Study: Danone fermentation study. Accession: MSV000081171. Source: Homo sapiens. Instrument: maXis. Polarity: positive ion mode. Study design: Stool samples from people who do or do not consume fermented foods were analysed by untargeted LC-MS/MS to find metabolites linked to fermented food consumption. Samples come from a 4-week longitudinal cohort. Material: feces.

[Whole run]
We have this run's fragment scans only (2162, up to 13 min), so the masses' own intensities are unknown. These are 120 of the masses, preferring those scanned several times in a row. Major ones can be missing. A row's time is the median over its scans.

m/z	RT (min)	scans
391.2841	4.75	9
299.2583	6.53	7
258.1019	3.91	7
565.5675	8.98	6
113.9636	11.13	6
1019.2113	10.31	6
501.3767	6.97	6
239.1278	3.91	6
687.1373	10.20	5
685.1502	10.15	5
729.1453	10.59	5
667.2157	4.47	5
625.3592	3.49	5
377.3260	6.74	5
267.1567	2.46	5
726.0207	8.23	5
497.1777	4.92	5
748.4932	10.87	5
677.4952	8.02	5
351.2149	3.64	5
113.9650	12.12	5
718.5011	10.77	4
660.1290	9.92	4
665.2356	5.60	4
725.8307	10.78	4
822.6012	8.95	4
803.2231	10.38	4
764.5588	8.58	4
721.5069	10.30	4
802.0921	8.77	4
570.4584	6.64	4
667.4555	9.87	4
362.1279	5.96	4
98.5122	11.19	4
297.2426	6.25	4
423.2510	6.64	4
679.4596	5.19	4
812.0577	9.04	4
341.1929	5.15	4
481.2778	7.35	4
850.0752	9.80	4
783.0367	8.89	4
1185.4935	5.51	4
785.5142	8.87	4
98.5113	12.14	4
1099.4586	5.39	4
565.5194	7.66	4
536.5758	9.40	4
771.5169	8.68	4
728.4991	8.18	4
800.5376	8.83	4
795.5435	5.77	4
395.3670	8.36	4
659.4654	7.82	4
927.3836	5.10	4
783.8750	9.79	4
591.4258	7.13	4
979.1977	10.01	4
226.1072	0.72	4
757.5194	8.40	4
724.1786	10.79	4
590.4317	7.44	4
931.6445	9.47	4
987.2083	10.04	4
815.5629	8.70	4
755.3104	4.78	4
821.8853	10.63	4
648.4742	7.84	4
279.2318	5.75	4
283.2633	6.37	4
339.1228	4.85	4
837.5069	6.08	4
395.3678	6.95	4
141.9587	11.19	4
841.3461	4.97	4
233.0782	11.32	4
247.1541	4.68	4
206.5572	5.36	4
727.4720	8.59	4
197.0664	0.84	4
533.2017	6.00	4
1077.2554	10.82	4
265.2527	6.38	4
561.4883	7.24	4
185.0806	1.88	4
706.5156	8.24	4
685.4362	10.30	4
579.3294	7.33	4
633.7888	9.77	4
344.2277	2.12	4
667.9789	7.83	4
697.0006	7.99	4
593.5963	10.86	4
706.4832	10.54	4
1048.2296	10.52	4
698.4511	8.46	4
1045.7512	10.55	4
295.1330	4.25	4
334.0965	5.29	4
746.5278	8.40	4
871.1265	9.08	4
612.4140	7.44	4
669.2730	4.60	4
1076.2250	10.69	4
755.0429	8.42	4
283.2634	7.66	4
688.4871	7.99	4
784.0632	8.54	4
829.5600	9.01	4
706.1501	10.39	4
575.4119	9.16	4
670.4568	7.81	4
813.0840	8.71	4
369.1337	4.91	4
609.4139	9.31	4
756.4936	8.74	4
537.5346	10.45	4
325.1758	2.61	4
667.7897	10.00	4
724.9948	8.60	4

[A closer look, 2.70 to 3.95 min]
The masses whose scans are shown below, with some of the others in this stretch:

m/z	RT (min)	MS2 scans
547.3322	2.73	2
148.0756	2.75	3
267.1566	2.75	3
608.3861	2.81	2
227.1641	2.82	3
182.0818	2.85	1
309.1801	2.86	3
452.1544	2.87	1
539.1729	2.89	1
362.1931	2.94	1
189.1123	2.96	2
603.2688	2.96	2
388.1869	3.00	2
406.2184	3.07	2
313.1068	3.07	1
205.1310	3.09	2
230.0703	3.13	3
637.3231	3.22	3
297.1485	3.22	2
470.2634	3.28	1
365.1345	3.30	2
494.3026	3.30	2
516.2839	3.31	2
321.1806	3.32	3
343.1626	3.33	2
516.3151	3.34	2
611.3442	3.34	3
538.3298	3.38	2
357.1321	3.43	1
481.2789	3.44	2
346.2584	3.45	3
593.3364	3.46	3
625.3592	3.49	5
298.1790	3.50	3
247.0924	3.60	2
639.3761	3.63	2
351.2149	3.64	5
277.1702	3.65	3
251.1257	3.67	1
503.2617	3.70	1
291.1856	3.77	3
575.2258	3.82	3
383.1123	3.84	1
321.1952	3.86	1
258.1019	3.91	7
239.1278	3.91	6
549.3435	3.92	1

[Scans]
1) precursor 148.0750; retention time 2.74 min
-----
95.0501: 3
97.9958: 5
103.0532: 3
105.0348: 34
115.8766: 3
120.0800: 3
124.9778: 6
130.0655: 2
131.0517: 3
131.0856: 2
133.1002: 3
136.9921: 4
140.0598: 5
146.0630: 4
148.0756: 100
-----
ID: The ion is C9H10NO+. This scan alone may not settle the call.

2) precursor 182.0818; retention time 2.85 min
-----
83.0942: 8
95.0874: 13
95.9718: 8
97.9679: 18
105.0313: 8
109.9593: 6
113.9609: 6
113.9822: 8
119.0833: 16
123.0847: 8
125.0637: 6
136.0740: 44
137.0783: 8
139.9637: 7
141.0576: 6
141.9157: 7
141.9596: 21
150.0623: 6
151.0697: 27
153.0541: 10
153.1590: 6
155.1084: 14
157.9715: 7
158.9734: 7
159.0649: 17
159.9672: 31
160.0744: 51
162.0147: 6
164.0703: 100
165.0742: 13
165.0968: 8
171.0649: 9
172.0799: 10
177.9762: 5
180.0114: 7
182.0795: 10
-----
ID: The ion is C9H12NO3+. This scan alone may not settle the call. Some main peaks are unassigned, so the spectrum may be mixed.

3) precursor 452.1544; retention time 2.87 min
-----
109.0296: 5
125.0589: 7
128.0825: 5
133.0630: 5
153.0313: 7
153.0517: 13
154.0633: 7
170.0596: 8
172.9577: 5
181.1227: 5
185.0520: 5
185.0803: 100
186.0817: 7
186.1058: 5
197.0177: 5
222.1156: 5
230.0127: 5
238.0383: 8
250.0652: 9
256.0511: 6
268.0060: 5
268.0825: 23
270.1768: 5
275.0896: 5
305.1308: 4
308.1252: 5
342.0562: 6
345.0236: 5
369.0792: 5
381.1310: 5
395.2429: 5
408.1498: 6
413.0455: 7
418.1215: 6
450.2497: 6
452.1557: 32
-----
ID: Tentative composition C21H26NO10+. This scan alone may not settle the call.
Peak formulas, by exact mass:
- 125.0589: C7H9O2+
- 170.0596: C11H8NO+
- 181.1227: C11H17O2+
- 185.0803: C9H13O4+
- 452.1557: precursor

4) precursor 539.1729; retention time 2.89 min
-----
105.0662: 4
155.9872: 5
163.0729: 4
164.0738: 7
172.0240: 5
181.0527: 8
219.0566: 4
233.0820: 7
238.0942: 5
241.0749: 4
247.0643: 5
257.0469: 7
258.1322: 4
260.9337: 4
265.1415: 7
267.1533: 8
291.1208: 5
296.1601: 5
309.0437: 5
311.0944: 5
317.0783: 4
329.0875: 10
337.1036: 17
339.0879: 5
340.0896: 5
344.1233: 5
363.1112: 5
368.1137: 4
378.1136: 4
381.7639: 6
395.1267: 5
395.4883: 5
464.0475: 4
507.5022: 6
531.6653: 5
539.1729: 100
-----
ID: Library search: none. No confident formula. Low-mass fragments fit 172.0240 C6H6NO5+, 105.0662 C3H9N2O2+.

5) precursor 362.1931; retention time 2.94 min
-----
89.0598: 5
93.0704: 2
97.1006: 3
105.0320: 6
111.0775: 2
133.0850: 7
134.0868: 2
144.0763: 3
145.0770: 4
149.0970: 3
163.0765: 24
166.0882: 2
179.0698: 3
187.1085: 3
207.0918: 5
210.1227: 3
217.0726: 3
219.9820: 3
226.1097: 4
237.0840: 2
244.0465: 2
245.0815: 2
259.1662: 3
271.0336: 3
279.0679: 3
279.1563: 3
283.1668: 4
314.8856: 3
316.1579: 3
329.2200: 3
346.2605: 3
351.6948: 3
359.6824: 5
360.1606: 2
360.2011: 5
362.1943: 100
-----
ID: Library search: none. No confident formula. Low-mass fragments fit 144.0763 C5H10N3O2+, 93.0704 C7H9+, 89.0598 C4H9O2+. Often a marker: 89.0598 (polyethylene glycol unit); isomers are possible.

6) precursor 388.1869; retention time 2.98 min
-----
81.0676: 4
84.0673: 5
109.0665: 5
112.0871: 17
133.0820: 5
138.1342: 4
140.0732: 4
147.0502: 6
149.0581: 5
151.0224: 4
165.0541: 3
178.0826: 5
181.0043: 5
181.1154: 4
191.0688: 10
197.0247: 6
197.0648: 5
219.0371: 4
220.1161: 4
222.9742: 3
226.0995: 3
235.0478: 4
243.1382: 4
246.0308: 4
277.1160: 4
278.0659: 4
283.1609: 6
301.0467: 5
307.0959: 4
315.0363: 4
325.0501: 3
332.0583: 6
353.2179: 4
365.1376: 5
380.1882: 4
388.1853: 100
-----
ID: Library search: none. No confident formula. Low-mass fragments fit 112.0871 C5H10N3+.

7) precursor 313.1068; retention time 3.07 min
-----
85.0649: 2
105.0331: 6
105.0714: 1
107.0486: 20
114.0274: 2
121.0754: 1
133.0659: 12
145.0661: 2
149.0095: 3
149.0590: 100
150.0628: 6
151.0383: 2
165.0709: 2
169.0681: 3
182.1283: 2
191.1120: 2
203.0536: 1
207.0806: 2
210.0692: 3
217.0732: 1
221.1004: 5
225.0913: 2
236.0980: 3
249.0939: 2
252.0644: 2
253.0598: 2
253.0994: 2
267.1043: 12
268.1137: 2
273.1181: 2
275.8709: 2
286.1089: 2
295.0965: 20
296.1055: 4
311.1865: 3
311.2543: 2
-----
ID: Ion C18H17O5+, likely [M+H]+ of C18H16O5; structure open. This scan alone may not settle the call.
Peak formulas, by exact mass:
- 105.0331: C7H5O+
- 107.0486: C7H7O+
- 149.0590: C9H9O2+
- 295.0965: C18H15O4+ (loss of H2O)

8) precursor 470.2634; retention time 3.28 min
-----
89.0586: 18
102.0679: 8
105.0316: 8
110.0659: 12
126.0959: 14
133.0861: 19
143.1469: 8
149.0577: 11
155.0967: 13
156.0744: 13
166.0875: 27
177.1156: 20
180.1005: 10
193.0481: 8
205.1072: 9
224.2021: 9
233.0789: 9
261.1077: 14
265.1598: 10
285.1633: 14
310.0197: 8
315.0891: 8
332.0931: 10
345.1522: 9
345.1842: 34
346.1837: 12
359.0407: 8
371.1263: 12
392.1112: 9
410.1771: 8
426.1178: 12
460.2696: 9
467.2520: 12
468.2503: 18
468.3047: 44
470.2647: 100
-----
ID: Tentative composition C26H36N3O5+. This scan alone may not settle the call.

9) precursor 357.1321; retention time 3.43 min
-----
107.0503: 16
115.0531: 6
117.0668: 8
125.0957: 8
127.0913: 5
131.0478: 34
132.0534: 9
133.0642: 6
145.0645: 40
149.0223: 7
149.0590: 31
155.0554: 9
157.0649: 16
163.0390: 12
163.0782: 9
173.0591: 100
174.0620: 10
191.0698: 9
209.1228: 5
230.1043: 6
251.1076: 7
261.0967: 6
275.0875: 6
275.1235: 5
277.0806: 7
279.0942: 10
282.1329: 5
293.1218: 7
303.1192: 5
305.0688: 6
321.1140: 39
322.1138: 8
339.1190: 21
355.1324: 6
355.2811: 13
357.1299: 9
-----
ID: Ion C20H21O6+, likely [M+H]+ of C20H20O6; structure open. This scan alone may not settle the call.
Peak formulas, by exact mass:
- 125.0957: C8H13O+
- 133.0642: C9H9O+
- 145.0645: C10H9O+
- 149.0590: C9H9O2+
- 155.0554: C4H11O6+
- 157.0649: C11H9O+
- 163.0390: C9H7O3+
- 173.0591: C11H9O2+
- 191.0698: C11H11O3+
- 251.1076: C17H15O2+
- 357.1299: precursor

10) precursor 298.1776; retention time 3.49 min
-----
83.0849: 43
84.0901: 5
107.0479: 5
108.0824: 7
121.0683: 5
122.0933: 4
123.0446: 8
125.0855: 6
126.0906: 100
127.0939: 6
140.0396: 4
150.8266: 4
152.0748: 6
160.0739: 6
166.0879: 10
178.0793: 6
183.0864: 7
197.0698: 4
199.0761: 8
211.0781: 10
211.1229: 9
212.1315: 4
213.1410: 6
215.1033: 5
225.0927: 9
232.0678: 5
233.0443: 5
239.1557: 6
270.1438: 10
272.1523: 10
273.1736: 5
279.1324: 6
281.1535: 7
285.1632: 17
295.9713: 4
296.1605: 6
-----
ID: Tentative composition C17H25NNaO2+. This scan alone may not settle the call.
Peak formulas, by exact mass:
- 83.0849: C6H11+
- 122.0933: C6H13NNa+
- 123.0446: C7H7O2+
- 126.0906: C7H12NO+
- 160.0739: C8H11NNaO+
- 215.1033: C12H16NaO2+ (loss of C5H9N)
Candidates for C17H25NO2 [M+Na]+, with the chance of each:
- Menthyl anthranilate, CC1CCC(C(C)C)C(OC(=O)c2ccccc2N)C1: 13%
- something else: 87%

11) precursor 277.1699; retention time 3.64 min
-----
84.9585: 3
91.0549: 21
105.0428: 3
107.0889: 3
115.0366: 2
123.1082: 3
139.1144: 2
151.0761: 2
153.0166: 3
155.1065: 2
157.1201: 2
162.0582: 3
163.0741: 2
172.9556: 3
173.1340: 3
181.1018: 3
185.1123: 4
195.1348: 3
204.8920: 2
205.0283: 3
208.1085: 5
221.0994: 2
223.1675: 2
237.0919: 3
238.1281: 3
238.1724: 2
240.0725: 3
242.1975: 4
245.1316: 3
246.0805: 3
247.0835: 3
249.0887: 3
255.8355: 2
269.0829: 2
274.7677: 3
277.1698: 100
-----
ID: Tentative composition C19H21N2+.

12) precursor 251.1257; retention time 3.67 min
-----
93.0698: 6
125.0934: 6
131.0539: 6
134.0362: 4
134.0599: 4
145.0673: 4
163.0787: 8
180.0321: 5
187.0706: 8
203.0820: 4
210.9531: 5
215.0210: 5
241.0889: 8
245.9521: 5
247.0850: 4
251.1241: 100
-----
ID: Tentative composition C12H20NaO4+. This scan alone may not settle the call.

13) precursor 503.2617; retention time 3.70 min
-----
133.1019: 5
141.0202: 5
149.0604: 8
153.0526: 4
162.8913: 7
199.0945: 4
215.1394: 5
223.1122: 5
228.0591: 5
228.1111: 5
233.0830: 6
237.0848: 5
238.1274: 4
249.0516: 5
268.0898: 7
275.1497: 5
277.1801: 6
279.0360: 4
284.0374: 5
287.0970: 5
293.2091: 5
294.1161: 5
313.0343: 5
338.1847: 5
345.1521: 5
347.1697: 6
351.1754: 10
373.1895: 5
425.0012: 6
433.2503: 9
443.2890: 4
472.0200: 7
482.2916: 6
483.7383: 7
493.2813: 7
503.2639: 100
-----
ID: Tentative composition C26H40NaO8+. This scan alone may not settle the call.

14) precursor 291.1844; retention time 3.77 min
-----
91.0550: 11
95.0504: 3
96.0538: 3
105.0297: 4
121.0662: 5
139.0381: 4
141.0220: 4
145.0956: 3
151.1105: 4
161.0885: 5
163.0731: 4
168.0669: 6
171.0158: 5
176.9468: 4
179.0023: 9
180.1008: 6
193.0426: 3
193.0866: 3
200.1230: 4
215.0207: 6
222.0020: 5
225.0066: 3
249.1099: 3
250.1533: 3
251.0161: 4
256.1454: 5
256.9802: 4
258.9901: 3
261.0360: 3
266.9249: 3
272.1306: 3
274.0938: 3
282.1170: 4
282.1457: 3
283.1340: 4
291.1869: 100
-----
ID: Tentative composition C20H23N2+. This scan alone may not settle the call.

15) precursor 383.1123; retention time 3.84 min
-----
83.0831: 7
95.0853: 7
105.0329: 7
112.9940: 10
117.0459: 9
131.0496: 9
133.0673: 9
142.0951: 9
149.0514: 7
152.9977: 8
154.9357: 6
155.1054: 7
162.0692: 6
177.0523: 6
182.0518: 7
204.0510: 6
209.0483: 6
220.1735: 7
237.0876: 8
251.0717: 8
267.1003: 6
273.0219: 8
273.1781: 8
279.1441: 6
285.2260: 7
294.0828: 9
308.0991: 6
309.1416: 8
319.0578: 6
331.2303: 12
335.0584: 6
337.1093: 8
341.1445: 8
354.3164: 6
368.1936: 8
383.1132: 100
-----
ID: Tentative composition C21H19O7+.

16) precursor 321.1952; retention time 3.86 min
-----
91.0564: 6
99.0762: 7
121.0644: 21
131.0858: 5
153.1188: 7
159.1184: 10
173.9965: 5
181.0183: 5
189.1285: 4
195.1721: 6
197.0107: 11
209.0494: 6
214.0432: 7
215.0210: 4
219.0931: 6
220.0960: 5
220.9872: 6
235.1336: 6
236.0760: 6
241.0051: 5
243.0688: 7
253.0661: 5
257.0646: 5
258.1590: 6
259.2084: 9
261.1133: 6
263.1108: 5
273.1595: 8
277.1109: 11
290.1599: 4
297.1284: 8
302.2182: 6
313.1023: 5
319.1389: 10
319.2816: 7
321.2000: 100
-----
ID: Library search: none. No confident formula. Low-mass fragments fit 131.0858 C10H11+, 121.0644 C8H9O+.

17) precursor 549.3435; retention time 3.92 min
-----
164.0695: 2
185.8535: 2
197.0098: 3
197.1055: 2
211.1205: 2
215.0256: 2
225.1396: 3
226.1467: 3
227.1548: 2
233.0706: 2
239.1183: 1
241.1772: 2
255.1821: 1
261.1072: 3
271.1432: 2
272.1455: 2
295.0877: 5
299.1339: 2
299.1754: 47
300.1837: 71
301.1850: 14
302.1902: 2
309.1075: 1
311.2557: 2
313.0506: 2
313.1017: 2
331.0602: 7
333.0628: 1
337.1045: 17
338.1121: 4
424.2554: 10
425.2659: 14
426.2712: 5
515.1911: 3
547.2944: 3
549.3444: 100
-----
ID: Ion C32H45N4O4+, likely [M+H]+ of C32H44N4O4; structure open. Class: Tetrapyrroles and derivatives. This scan alone may not settle the call.
Peak formulas, by exact mass:
- 299.1754: C18H23N2O2+
- 300.1837: C18H24N2O2+•
- 337.1045: C18H15N3O4+•
- 425.2659: C25H35N3O3+•
- 549.3444: precursor

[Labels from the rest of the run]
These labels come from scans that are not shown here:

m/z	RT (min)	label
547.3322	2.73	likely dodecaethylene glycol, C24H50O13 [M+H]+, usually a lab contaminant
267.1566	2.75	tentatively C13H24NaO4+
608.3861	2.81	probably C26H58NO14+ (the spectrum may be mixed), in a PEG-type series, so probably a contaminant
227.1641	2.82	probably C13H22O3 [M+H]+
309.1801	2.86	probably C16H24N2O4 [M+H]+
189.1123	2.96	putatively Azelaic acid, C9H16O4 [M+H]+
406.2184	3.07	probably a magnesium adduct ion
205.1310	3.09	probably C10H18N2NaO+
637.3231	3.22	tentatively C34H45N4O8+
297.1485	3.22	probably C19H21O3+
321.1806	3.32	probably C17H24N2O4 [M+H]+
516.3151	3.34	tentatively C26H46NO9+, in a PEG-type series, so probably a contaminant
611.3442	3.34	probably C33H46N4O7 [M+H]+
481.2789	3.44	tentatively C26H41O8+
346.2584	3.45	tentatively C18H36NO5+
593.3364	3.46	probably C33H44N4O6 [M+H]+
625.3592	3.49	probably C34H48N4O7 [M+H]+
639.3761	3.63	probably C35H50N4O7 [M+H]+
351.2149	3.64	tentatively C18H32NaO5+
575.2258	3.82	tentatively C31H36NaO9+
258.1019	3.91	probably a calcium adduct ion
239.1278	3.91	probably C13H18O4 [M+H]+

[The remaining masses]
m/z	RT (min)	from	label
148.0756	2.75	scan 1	probably C9H10NO+
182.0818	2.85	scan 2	probably C9H12NO3+ (the spectrum may be mixed)
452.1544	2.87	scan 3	tentatively C21H26NO10+
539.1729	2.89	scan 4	not assigned
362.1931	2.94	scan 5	not assigned
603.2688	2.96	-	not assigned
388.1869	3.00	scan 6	not assigned
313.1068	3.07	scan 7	probably C18H16O5 [M+H]+
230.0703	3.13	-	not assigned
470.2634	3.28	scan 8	tentatively C26H36N3O5+
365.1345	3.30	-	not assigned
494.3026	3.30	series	likely an ethoxylated polymer, in a series 44.026 Da apart in neutral mass
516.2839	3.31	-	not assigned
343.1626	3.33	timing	probably [M+Na]+ of the molecule that gives 321.1806 (C17H24N2O4)
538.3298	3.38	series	likely an ethoxylated polymer, in a series 44.026 Da apart in neutral mass
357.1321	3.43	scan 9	probably C20H20O6 [M+H]+
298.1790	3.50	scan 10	tentatively C17H25NNaO2+
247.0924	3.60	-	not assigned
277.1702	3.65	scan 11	tentatively C19H21N2+
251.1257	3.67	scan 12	tentatively C12H20NaO4+
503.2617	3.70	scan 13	tentatively C26H40NaO8+
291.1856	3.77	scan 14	tentatively C20H23N2+
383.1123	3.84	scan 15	tentatively C21H19O7+
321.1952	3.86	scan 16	not assigned
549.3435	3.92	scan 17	probably C32H44N4O4 [M+H]+

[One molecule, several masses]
- At 3.32 min, 2 masses probably come from one molecule, C17H24N2O4: 321.1806 [M+H]+ and 343.1626 [M+Na]+.